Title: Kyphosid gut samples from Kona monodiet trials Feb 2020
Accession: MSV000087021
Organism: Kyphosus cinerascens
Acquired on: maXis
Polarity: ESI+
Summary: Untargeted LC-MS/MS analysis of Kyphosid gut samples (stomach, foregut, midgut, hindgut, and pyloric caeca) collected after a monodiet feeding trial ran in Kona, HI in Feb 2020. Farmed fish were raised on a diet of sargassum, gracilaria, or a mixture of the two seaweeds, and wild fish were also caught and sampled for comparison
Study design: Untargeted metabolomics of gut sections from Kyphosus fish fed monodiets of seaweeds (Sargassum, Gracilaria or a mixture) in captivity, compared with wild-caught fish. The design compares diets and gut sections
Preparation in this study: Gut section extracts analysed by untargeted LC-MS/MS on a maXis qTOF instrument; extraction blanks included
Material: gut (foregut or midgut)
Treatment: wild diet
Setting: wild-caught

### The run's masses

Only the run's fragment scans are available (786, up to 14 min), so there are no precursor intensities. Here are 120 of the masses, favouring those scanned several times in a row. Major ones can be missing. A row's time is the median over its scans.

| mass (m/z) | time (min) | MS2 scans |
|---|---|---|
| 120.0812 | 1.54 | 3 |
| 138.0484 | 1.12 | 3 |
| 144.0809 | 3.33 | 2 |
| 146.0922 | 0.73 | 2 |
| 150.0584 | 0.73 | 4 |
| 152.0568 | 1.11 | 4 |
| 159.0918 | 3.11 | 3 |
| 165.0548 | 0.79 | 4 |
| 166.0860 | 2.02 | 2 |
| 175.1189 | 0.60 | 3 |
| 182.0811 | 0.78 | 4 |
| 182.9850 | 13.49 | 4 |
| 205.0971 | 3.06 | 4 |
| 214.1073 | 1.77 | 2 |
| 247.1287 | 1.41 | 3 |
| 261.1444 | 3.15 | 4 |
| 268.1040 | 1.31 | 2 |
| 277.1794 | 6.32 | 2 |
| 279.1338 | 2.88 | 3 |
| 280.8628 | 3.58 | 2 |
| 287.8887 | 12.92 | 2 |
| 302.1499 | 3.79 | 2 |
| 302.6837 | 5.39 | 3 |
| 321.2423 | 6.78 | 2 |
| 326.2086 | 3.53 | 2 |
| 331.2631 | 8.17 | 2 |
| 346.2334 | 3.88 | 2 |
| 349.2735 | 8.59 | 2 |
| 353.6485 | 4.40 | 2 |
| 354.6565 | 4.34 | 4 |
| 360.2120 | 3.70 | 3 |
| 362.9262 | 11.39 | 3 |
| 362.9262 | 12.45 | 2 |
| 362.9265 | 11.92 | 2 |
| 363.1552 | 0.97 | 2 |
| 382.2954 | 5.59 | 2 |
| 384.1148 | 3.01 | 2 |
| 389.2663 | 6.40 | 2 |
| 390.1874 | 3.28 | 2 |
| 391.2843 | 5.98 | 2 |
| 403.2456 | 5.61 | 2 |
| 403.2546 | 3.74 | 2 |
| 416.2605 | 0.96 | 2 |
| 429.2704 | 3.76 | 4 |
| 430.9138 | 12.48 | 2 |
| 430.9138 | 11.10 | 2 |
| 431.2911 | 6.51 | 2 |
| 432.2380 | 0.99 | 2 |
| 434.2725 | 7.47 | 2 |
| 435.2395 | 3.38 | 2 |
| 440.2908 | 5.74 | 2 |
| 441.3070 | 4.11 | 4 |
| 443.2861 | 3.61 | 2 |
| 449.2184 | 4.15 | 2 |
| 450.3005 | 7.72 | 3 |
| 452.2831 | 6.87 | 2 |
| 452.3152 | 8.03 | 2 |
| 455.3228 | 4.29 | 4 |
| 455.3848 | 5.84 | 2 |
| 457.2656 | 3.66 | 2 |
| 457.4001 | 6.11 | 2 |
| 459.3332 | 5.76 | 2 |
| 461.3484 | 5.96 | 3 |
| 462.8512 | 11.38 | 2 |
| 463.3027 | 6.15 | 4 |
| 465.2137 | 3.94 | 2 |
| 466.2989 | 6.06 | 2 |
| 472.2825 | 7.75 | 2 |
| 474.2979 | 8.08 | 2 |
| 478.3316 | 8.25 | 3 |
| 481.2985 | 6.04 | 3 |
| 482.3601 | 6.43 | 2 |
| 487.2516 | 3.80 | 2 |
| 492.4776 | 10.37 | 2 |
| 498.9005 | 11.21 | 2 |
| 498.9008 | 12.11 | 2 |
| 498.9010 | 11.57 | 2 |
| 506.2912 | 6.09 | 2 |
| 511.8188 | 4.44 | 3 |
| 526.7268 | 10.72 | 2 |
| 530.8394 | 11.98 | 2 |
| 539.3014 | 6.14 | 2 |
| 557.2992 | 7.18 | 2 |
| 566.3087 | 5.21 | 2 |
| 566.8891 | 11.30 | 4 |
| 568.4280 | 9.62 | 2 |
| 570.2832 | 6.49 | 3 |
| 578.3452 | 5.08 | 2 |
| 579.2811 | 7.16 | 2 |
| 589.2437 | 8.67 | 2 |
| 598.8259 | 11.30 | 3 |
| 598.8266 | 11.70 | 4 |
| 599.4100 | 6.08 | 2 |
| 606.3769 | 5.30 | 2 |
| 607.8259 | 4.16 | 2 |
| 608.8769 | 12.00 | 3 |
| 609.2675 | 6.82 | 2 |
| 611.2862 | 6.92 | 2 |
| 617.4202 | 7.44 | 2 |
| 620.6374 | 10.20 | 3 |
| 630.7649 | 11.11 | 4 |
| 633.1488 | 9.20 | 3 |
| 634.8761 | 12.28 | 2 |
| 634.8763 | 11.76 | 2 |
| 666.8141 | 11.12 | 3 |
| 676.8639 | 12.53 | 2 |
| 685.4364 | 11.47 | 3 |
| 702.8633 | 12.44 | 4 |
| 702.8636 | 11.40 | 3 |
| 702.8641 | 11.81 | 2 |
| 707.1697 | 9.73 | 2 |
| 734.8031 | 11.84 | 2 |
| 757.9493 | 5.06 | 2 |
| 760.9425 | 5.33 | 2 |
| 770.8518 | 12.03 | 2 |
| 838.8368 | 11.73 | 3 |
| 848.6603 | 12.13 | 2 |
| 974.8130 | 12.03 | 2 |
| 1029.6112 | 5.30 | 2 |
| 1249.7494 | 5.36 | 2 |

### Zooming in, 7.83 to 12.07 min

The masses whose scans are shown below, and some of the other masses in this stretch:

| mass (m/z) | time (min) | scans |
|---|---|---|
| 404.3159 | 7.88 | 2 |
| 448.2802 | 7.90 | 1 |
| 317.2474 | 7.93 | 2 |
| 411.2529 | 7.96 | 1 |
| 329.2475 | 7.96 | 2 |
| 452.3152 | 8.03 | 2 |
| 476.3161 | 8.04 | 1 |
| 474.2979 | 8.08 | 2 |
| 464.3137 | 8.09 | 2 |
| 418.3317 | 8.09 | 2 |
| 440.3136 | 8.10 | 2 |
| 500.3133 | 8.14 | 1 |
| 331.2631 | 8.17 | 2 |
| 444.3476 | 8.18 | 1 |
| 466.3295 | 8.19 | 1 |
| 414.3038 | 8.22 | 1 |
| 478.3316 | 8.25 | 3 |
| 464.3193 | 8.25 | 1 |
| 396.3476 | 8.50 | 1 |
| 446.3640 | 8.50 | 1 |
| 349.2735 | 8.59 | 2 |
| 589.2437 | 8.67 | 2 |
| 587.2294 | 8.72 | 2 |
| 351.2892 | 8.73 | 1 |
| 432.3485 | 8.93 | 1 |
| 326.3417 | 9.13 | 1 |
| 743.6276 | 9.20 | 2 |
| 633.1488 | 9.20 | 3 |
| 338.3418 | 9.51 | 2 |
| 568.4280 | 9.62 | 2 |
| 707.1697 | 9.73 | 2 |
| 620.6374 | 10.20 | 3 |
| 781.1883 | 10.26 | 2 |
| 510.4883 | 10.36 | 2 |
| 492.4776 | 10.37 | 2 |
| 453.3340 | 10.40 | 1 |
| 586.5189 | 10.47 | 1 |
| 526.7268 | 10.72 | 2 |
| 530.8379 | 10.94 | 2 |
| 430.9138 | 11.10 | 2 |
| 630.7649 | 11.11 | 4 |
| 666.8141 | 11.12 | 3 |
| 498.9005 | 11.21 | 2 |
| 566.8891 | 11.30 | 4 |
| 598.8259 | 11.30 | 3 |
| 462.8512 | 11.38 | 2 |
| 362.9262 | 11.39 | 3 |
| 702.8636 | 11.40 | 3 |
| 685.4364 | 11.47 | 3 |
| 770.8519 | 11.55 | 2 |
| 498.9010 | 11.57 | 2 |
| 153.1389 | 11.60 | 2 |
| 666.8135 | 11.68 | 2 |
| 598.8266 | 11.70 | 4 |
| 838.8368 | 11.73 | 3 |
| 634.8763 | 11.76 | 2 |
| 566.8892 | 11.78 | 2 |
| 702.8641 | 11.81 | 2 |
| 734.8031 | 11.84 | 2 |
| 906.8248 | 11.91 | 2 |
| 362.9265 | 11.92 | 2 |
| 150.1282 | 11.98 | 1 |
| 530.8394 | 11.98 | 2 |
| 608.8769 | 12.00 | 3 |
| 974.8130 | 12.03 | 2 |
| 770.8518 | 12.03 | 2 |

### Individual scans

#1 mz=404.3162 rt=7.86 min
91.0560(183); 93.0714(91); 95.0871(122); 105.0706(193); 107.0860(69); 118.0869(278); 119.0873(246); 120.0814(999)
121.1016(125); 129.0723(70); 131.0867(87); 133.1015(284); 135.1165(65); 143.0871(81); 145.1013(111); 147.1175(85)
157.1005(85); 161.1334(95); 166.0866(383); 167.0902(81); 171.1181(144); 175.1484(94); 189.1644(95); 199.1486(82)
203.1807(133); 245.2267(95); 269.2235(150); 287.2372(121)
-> [M+H]+ of C25H41NO3; probably Phe-C16:0, CCCCCCCCCCCCCCCC(=O)NC(Cc1ccccc1)C(=O)O or a near isomer.
Chance of each structure for C25H41NO3 [M+H]+: Phe-C16:0, CCCCCCCCCCCCCCCC(=O)NC(Cc1ccccc1)C(=O)O, p=15% | something else, p=85%
Peak assignments: 105.0706: C8H9+ | 107.0860: C8H11+ | 118.0869: C5H12NO2+ | 120.0814: C8H10N+ | 121.1016: C9H13+ | 131.0867: C10H11+ | 133.1015: C10H13+ | 135.1165: C10H15+ | 145.1013: C11H13+ | 147.1175: C11H15+ | 161.1334: C12H17+ | 166.0866: C9H12NO2+ | 171.1181: C13H15+ | 175.1484: C13H19+ | 189.1644: C14H21+ | 199.1486: C15H19+ | 203.1807: C15H23+ | 245.2267: C18H29+ | 287.2372: C20H31O+

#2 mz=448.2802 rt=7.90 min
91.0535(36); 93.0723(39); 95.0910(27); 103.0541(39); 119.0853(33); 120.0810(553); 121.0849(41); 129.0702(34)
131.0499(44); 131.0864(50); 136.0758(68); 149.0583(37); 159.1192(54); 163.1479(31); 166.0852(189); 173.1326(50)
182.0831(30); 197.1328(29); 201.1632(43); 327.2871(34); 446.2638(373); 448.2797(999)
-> Elutes with scan 1, and the two masses fit one molecule, C25H41NO3, as [M+H]+ there and [M+2Na-H]+ here. Going by this scan only: Small ions: 173.1326 C13H17+, 136.0758 C8H10NO+, 129.0702 C10H9+, 120.0810 C8H10N+, 119.0853 C9H11+, 103.0541 C8H7+. No formula scored well. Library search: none.

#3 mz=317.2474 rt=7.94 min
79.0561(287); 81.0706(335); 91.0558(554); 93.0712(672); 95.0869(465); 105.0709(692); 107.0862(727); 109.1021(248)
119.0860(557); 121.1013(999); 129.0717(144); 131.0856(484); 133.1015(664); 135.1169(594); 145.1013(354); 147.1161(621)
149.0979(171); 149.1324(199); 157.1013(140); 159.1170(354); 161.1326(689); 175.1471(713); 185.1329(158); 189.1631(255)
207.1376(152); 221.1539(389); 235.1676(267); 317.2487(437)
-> Ion formula C21H33O2+; adduct and structure open.
Peak assignments: 81.0706: C6H9+ | 105.0709: C8H9+ | 107.0862: C8H11+ | 109.1021: C8H13+ | 119.0860: C9H11+ | 121.1013: C9H13+ | 131.0856: C10H11+ | 133.1015: C10H13+ | 135.1169: C10H15+ | 145.1013: C11H13+ | 149.1324: C11H17+ | 157.1013: C12H13+ | 159.1170: C12H15+ | 161.1326: C12H17+ | 185.1329: C14H17+ | 207.1376: C13H19O2+ | 221.1539: C14H21O2+ | 317.2487: C21H33O2+ (precursor)

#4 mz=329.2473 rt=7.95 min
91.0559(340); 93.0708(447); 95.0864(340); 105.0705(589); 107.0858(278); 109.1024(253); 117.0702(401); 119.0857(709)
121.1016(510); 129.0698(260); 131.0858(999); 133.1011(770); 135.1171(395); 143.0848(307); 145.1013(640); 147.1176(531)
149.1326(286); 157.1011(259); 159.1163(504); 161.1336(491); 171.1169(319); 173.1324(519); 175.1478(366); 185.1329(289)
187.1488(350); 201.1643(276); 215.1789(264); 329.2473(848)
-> Ion formula C22H33O2+; adduct and structure open. Class: Fatty Acyls.
Peak assignments: 93.0708: C7H9+ | 95.0864: C7H11+ | 105.0705: C8H9+ | 107.0858: C8H11+ | 109.1024: C8H13+ | 117.0702: C9H9+ | 119.0857: C9H11+ | 121.1016: C9H13+ | 129.0698: C10H9+ | 131.0858: C10H11+ | 133.1011: C10H13+ | 135.1171: C10H15+ | 145.1013: C11H13+ | 147.1176: C11H15+ | 149.1326: C11H17+ | 157.1011: C12H13+ | 159.1163: C12H15+ | 161.1336: C12H17+ | 171.1169: C13H15+ | 173.1324: C13H17+ | 175.1478: C13H19+ | 185.1329: C14H17+ | 187.1488: C14H19+ | 201.1643: C15H21+ | 215.1789: C16H23+ | 329.2473: C22H33O2+ (precursor)

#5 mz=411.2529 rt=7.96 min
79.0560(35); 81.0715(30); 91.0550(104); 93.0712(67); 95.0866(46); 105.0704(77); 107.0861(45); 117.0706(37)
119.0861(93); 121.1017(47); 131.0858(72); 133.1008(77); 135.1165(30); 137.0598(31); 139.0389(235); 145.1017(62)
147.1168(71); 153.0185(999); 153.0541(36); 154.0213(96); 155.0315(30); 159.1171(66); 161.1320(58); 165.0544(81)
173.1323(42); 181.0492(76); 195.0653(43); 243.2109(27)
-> Tentatively CCC=CCC=CCC=CCC=CCC=CCCCC(=O)c1c(O)cc(O)cc1O or a related isomer (C26H34O4, [M+H]+).
Chance of each structure: CCC=CCC=CCC=CCC=CCC=CCCCC(=O)c1c(O)cc(O)cc1O as [M+H]+, p=31% | CCCC(O)CC=CCC=CCC=CCC=CCCCC(=O)c1c(O)cc(O)cc1O as [M+H-H2O]+, p=3% | something else, p=66%
Peak assignments: 91.0550: C7H7+ | 95.0866: C7H11+ | 105.0704: C8H9+ | 107.0861: C8H11+ | 119.0861: C9H11+ | 121.1017: C9H13+ | 131.0858: C10H11+ | 133.1008: C10H13+ | 139.0389: C7H7O3+ | 145.1017: C11H13+ | 147.1168: C11H15+ | 153.0185: C7H5O4+ | 159.1171: C12H15+ | 161.1320: C12H17+ | 165.0544: C9H9O3+ | 173.1323: C13H17+ | 181.0492: C9H9O4+ | 195.0653: C10H11O4+

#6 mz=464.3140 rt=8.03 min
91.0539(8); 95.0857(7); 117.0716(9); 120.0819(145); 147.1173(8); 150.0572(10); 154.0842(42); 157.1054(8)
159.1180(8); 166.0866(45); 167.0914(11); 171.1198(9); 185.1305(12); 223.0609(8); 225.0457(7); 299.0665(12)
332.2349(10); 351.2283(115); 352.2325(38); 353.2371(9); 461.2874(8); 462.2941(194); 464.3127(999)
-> Best ion formula, uncertain: C28H43NNaO3+. Another ion of the same compound would help confirm this.

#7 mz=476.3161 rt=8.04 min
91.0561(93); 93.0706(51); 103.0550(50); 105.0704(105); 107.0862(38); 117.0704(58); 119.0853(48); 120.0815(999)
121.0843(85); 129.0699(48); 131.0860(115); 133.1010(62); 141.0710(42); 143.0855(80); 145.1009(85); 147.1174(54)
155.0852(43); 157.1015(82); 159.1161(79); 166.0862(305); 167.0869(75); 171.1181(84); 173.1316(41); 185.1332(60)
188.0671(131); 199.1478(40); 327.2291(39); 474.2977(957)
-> A weak lead: FA 22:6 amide of phenylalanine, C31H41NO3, [M+H]+.
Peak assignments: 93.0706: C7H9+ | 103.0550: C8H7+ | 105.0704: C8H9+ | 117.0704: C9H9+ | 119.0853: C9H11+ | 120.0815: C8H10N+ | 129.0699: C10H9+ | 131.0860: C10H11+ | 133.1010: C10H13+ | 141.0710: C11H9+ | 143.0855: C11H11+ | 145.1009: C11H13+ | 147.1174: C11H15+ | 155.0852: C12H11+ | 157.1015: C12H13+ | 166.0862: C9H12NO2+ | 171.1181: C13H15+ | 185.1332: C14H17+

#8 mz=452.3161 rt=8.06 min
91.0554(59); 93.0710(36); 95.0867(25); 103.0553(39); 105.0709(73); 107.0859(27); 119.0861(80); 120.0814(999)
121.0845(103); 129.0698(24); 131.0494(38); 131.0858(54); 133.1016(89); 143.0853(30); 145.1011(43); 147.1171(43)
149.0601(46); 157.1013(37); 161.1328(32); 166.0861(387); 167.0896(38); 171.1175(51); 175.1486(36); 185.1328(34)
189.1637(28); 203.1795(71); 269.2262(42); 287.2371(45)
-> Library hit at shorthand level: FA 20:4 amide of phenylalanine | C29H41NO3 | [M+H]+.
Peak assignments: 91.0554: C7H7+ | 93.0710: C7H9+ | 95.0867: C7H11+ | 103.0553: C8H7+ | 105.0709: C8H9+ | 107.0859: C8H11+ | 119.0861: C9H11+ | 120.0814: C8H10N+ | 129.0698: C10H9+ | 131.0494: C9H7O+ | 131.0858: C10H11+ | 133.1016: C10H13+ | 143.0853: C11H11+ | 145.1011: C11H13+ | 147.1171: C11H15+ | 149.0601: C9H9O2+ | 157.1013: C12H13+ | 161.1328: C12H17+ | 166.0861: C9H12NO2+ | 171.1175: C13H15+ | 175.1486: C13H19+ | 185.1328: C14H17+ | 189.1637: C14H21+ | 203.1795: C15H23+ | 269.2262: C20H29+ | 287.2371: C20H31O+

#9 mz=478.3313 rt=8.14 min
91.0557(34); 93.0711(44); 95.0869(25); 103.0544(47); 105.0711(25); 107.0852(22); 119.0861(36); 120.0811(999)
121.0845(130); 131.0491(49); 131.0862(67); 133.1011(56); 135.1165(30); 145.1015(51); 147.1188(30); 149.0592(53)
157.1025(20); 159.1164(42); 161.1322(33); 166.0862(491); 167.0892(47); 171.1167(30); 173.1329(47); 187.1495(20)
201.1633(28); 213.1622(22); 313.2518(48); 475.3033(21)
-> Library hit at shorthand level: FA 22:5 amide of phenylalanine | C31H43NO3 | [M+H]+. Class: N-acyl amide.
Peak assignments: 103.0544: C8H7+ | 105.0711: C8H9+ | 107.0852: C8H11+ | 119.0861: C9H11+ | 120.0811: C8H10N+ | 131.0491: C9H7O+ | 131.0862: C10H11+ | 133.1011: C10H13+ | 135.1165: C10H15+ | 145.1015: C11H13+ | 149.0592: C9H9O2+ | 157.1025: C12H13+ | 159.1164: C12H15+ | 161.1322: C12H17+ | 166.0862: C9H12NO2+ | 171.1167: C13H15+ | 173.1329: C13H17+ | 187.1495: C14H19+ | 201.1633: C15H21+

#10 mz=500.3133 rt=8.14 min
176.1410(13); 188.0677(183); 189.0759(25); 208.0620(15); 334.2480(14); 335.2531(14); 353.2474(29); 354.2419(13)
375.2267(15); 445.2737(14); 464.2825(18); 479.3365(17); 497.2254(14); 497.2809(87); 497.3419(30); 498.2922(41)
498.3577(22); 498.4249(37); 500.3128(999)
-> Ion C31H43NNaO3+, likely [M+Na]+ of C31H43NO3; structure open. Class: Carboxylic acids and derivatives. Another ion of the same compound would help confirm this.
Peak assignments: 176.1410: C10H19NNa+ | 188.0677: C9H11NNaO2+ | 189.0759: C9H12NNaO2+• | 353.2474: C24H33O2+ | 354.2419: C21H33NNaO2+ | 500.3128: C31H43NNaO3+ (precursor)

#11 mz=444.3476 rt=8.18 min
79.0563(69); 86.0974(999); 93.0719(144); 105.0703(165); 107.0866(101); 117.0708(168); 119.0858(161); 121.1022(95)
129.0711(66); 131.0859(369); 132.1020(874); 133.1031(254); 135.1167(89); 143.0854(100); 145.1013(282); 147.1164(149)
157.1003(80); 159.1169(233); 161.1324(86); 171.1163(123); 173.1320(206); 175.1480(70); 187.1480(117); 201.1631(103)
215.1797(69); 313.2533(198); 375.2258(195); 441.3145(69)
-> C28H45NO3, seen as [M+H]+: FA 22:5 amide of leucine.
Peak assignments: 86.0974: C5H12N+ | 105.0703: C8H9+ | 107.0866: C8H11+ | 117.0708: C9H9+ | 119.0858: C9H11+ | 121.1022: C9H13+ | 129.0711: C10H9+ | 131.0859: C10H11+ | 132.1020: C6H14NO2+ | 135.1167: C10H15+ | 143.0854: C11H11+ | 145.1013: C11H13+ | 147.1164: C11H15+ | 159.1169: C12H15+ | 161.1324: C12H17+ | 171.1163: C13H15+ | 173.1320: C13H17+ | 175.1480: C13H19+ | 187.1480: C14H19+ | 215.1797: C16H23+ | 313.2533: C22H33O+

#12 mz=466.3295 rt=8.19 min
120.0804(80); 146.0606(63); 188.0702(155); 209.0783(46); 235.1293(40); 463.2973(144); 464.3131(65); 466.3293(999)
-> Elutes with scan 11, and together they fit one molecule, C28H45NO3, as [M+H]+ there and [M+Na]+ here. That would make the ion C28H45NNaO3+.
Peak assignments: 120.0804: C8H10N+ | 146.0606: C9H8NO+ | 188.0702: C11H10NO2+ | 466.3293: C28H45NNaO3+ (precursor)

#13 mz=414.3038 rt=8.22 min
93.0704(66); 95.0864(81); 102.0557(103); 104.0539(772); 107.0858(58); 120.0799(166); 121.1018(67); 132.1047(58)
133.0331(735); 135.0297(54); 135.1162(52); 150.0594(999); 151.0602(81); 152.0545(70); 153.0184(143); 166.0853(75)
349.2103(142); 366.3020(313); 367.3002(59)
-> Ion C23H44NO3S+, likely [M+H]+ of C23H43NO3S; structure open.
Peak assignments: 93.0704: C7H9+ | 95.0864: C7H11+ | 102.0557: C4H8NO2+ | 104.0539: C4H10NS+ | 107.0858: C8H11+ | 121.1018: C9H13+ | 133.0331: C5H9O2S+ | 135.1162: C10H15+ | 150.0594: C5H12NO2S+ | 366.3020: C22H40NO3+

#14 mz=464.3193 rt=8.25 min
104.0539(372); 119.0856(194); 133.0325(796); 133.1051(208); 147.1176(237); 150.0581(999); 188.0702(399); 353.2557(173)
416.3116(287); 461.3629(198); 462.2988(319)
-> Ion C27H46NO3S+, likely [M+H]+ of C27H45NO3S; structure open. Class: Carboxylic acids and derivatives.
Peak assignments: 104.0539: C4H10NS+ | 119.0856: C9H11+ | 133.0325: C5H9O2S+ | 133.1051: C7H17S+ | 147.1176: C11H15+ | 150.0581: C5H12NO2S+ | 188.0702: C11H10NO2+

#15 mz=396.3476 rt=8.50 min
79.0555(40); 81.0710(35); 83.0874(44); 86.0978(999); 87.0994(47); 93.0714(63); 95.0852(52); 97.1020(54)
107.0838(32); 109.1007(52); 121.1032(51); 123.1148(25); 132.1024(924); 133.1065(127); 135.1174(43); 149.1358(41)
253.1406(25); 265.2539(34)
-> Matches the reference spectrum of FA 18:1 amide of leucine: C24H45NO3, ion [M+H]+. Belongs to N-acyl amide.
Peak assignments: 81.0710: C6H9+ | 95.0852: C7H11+ | 97.1020: C7H13+ | 109.1007: C8H13+ | 132.1024: C6H14NO2+ | 135.1174: C10H15+ | 265.2539: C18H33O+

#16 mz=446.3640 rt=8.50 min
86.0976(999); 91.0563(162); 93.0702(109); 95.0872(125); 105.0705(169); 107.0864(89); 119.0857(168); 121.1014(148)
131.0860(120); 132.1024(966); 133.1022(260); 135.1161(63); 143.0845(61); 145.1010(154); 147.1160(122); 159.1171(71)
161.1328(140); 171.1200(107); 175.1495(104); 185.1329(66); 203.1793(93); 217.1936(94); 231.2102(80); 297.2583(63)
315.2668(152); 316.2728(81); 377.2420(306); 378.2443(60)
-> C28H47NO3, seen as [M+H]+: FA 22:4 amide of leucine. Class: N-acyl amide.
Peak assignments: 93.0702: C7H9+ | 105.0705: C8H9+ | 107.0864: C8H11+ | 119.0857: C9H11+ | 121.1014: C9H13+ | 131.0860: C10H11+ | 132.1024: C6H14NO2+ | 133.1022: C10H13+ | 145.1010: C11H13+ | 159.1171: C12H15+ | 161.1328: C12H17+ | 175.1495: C13H19+ | 185.1329: C14H17+ | 203.1793: C15H23+ | 297.2583: C22H33+

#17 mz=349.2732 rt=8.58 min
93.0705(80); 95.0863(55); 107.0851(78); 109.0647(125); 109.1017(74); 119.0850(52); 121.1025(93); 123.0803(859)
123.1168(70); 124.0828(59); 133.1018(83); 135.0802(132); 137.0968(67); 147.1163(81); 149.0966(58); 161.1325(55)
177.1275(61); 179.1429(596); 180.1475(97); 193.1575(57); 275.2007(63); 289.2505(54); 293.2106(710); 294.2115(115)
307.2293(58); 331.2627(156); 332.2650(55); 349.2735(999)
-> Ion C22H37O3+, likely [M+H]+ of C22H36O3; structure open.
Chance of each structure for C22H36O3 [M+H]+: CCCC=Cc1oc(CCCCCCCCCCC(=O)O)c(C)c1C, p=24% | something else, p=76%
Peak assignments: 93.0705: C7H9+ | 95.0863: C7H11+ | 107.0851: C8H11+ | 109.0647: C7H9O+ | 109.1017: C8H13+ | 119.0850: C9H11+ | 123.0803: C8H11O+ | 123.1168: C9H15+ | 133.1018: C10H13+ | 135.0802: C9H11O+ | 137.0968: C9H13O+ | 147.1163: C11H15+ | 149.0966: C10H13O+ | 161.1325: C12H17+ | 177.1275: C12H17O+ | 179.1429: C12H19O+ | 275.2007: C18H27O2+ | 349.2735: C22H37O3+ (precursor)

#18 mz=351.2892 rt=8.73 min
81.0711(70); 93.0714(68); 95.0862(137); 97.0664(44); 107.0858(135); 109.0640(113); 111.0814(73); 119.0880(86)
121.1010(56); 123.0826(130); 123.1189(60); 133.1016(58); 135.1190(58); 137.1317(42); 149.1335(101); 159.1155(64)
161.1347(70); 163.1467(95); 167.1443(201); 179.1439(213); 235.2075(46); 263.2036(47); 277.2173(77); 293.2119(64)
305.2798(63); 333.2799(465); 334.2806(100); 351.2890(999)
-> Tentatively 3,4-Dimethyl-5-pentyl-2-furanundecanoic acid, CCCCCc1oc(CCCCCCCCCCC(=O)O)c(C)c1C or a related isomer (C22H38O3, [M+H]+).
Peak assignments: 95.0862: C7H11+ | 107.0858: C8H11+ | 111.0814: C7H11O+ | 121.1010: C9H13+ | 133.1016: C10H13+ | 149.1335: C11H17+ | 167.1443: C11H19O+ | 179.1439: C12H19O+ | 277.2173: C18H29O2+ | 293.2119: C18H29O3+ | 333.2799: C22H37O2+ | 351.2890: C22H39O3+ (precursor)

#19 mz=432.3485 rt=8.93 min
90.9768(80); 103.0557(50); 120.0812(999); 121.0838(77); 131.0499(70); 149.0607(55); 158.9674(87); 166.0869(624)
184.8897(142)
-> Level 2: C27H45NO3 | [M+H]+ | CCCCCCCCCCCCCCCCCC(=O)NC(Cc1ccccc1)C(=O)O Chain isomers are possible.
Peak assignments: 120.0812: C8H10N+ | 131.0499: C9H7O+ | 149.0607: C9H9O2+ | 166.0869: C9H12NO2+

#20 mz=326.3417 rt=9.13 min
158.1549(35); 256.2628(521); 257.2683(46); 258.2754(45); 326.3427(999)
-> Ion formula C21H44NO+; adduct and structure open. A better scan would help confirm this.

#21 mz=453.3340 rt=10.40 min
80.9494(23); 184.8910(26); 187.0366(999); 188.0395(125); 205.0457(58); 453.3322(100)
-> Best ion formula, uncertain: C28H46NaO3+.
Chance of each structure for C28H46O3 [M+Na]+: Cc1c(O)cc2c(c1C=O)OC(C)(CCCC(C)CCCC(C)CCCC(C)C)CC2, p=11% | Cc1cc(O)c(C=O)c2c1OC(C)(CCCC(C)CCCC(C)CCCC(C)C)CC2, p=10% | CC(=O)c1c(O)ccc2c1OC(C)(CCCC(C)CCCC(C)CCCC(C)C)CC2, p=6% | CC(=O)c1cc2c(cc1O)OC(C)(CCCC(C)CCCC(C)CCCC(C)C)CC2, p=4% | something else, p=69%
Peak assignments: 187.0366: C9H8NaO3+ | 453.3322: C28H46NaO3+ (precursor)

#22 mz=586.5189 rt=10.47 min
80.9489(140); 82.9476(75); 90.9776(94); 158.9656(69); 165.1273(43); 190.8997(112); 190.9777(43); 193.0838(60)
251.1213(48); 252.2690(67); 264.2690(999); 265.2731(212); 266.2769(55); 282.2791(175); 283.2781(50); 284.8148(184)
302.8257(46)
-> A weak lead: Cer 38:5;O2, C38H67NO3, [M+H]+. A better scan would help confirm this.
Peak assignments: 165.1273: C11H17O+ | 252.2690: C17H34N+ | 264.2690: C18H34N+ | 282.2791: C18H36NO+

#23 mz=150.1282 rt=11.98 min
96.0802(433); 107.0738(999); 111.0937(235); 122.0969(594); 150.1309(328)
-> Ion formula C10H16N+; adduct and structure open.
Peak assignments: 96.0802: C6H10N+ | 107.0738: C7H9N+• | 122.0969: C8H12N+

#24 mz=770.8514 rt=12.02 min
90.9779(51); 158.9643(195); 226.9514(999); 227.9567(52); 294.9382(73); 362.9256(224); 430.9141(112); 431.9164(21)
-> Likely salt cluster ion. A better scan would help confirm this.

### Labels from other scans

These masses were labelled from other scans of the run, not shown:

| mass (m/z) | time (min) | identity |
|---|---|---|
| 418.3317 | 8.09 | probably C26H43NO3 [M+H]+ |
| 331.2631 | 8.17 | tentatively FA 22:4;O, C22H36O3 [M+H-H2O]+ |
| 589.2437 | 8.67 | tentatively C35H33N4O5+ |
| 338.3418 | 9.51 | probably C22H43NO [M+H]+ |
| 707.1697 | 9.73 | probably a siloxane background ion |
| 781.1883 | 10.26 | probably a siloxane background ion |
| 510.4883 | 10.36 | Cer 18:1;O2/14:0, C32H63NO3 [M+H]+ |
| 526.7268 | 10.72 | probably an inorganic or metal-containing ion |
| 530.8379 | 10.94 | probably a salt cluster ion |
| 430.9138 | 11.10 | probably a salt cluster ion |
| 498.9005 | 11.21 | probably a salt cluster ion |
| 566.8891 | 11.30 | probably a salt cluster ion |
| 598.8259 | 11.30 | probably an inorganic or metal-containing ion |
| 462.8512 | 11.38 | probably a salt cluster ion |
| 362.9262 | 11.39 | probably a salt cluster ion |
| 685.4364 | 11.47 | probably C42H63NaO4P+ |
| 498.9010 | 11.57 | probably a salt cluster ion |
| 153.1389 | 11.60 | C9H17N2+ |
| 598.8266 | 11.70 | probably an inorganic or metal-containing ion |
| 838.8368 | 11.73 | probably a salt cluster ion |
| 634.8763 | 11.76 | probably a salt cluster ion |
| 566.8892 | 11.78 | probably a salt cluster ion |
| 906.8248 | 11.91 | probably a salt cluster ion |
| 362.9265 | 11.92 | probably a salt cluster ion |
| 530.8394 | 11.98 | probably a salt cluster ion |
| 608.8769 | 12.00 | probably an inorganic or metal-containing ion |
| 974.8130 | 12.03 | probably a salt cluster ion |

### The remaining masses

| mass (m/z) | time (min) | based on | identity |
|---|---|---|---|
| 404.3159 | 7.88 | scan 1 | likely Phe-C16:0 or an isomer, C25H41NO3 [M+H]+ |
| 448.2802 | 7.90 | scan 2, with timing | probably [M+2Na-H]+ of the molecule that gives 404.3159 (likely Phe-C16:0 or an isomer) |
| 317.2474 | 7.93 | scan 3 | C21H33O2+ |
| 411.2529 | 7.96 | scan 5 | tentatively CCC=CCC=CCC=CCC=CCC=CCCCC(=O)c1c(O)cc(O)cc1O or an isomer, C26H34O4 [M+H]+ |
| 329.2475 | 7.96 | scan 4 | C22H33O2+ |
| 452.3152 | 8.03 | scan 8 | putatively FA 20:4 amide of phenylalanine, C29H41NO3 [M+H]+ |
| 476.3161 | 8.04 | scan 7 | tentatively FA 22:6 amide of phenylalanine, C31H41NO3 [M+H]+ |
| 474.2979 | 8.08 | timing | probably [M+Na]+ of the molecule that gives 452.3152 (putatively FA 20:4 amide of phenylalanine) |
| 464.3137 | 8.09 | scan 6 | tentatively C28H43NNaO3+ |
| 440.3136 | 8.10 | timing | probably [M+Na]+ of the molecule that gives 418.3317 (C26H43NO3) |
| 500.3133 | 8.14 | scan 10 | probably C31H43NO3 [M+Na]+ |
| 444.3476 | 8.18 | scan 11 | putatively FA 22:5 amide of leucine, C28H45NO3 [M+H]+ |
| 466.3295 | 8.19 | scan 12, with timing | probably [M+Na]+ of the molecule that gives 444.3476 (putatively FA 22:5 amide of leucine) |
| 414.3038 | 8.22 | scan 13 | probably C23H43NO3S [M+H]+ |
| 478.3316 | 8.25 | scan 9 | putatively FA 22:5 amide of phenylalanine, C31H43NO3 [M+H]+ |
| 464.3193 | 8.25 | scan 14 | probably C27H45NO3S [M+H]+ |
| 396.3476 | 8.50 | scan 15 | putatively FA 18:1 amide of leucine, C24H45NO3 [M+H]+ |
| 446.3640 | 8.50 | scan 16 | putatively FA 22:4 amide of leucine, C28H47NO3 [M+H]+ |
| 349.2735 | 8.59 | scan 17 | probably C22H36O3 [M+H]+ |
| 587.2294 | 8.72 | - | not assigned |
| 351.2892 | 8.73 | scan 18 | tentatively 3,4-Dimethyl-5-pentyl-2-furanundecanoic acid or an isomer, C22H38O3 [M+H]+ |
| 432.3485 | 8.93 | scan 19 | putatively CCCCCCCCCCCCCCCCCC(=O)NC(Cc1ccccc1)C(=O)O or an isomer, C27H45NO3 [M+H]+ |
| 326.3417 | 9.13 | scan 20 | probably C21H44NO+ |
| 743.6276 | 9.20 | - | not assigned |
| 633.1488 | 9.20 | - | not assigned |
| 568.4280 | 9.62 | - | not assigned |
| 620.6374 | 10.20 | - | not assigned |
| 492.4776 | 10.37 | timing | probably [M+H-H2O]+ of the molecule that gives 510.4883 (Cer 18:1;O2/14:0) |
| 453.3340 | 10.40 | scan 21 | tentatively C28H46NaO3+ |
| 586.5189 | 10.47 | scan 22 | tentatively Cer 38:5;O2, C38H67NO3 [M+H]+ |
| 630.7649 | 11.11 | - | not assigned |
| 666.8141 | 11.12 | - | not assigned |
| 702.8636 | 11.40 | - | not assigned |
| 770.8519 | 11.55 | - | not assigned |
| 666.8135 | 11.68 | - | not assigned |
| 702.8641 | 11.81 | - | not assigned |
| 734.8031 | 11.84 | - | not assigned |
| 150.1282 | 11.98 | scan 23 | C10H16N+ |
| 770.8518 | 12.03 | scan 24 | probably a salt cluster ion |

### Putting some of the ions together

- At 7.88 min, 2 masses probably come from one molecule, likely Phe-C16:0 or an isomer (C25H41NO3): 404.3159 [M+H]+ and 448.2802 [M+2Na-H]+.
- At 8.03 min, 2 masses probably come from one molecule, putatively FA 20:4 amide of phenylalanine (C29H41NO3): 452.3152 [M+H]+ and 474.2979 [M+Na]+.
- At 8.09 min, 2 masses probably come from one molecule, C26H43NO3: 418.3317 [M+H]+ and 440.3136 [M+Na]+.
- At 8.18 min, 2 masses probably come from one molecule, putatively FA 22:5 amide of leucine (C28H45NO3): 444.3476 [M+H]+ and 466.3295 [M+Na]+.
- At 10.36 min, 2 masses probably come from one molecule, Cer 18:1;O2/14:0 (C32H63NO3): 510.4883 [M+H]+ and 492.4776 [M+H-H2O]+.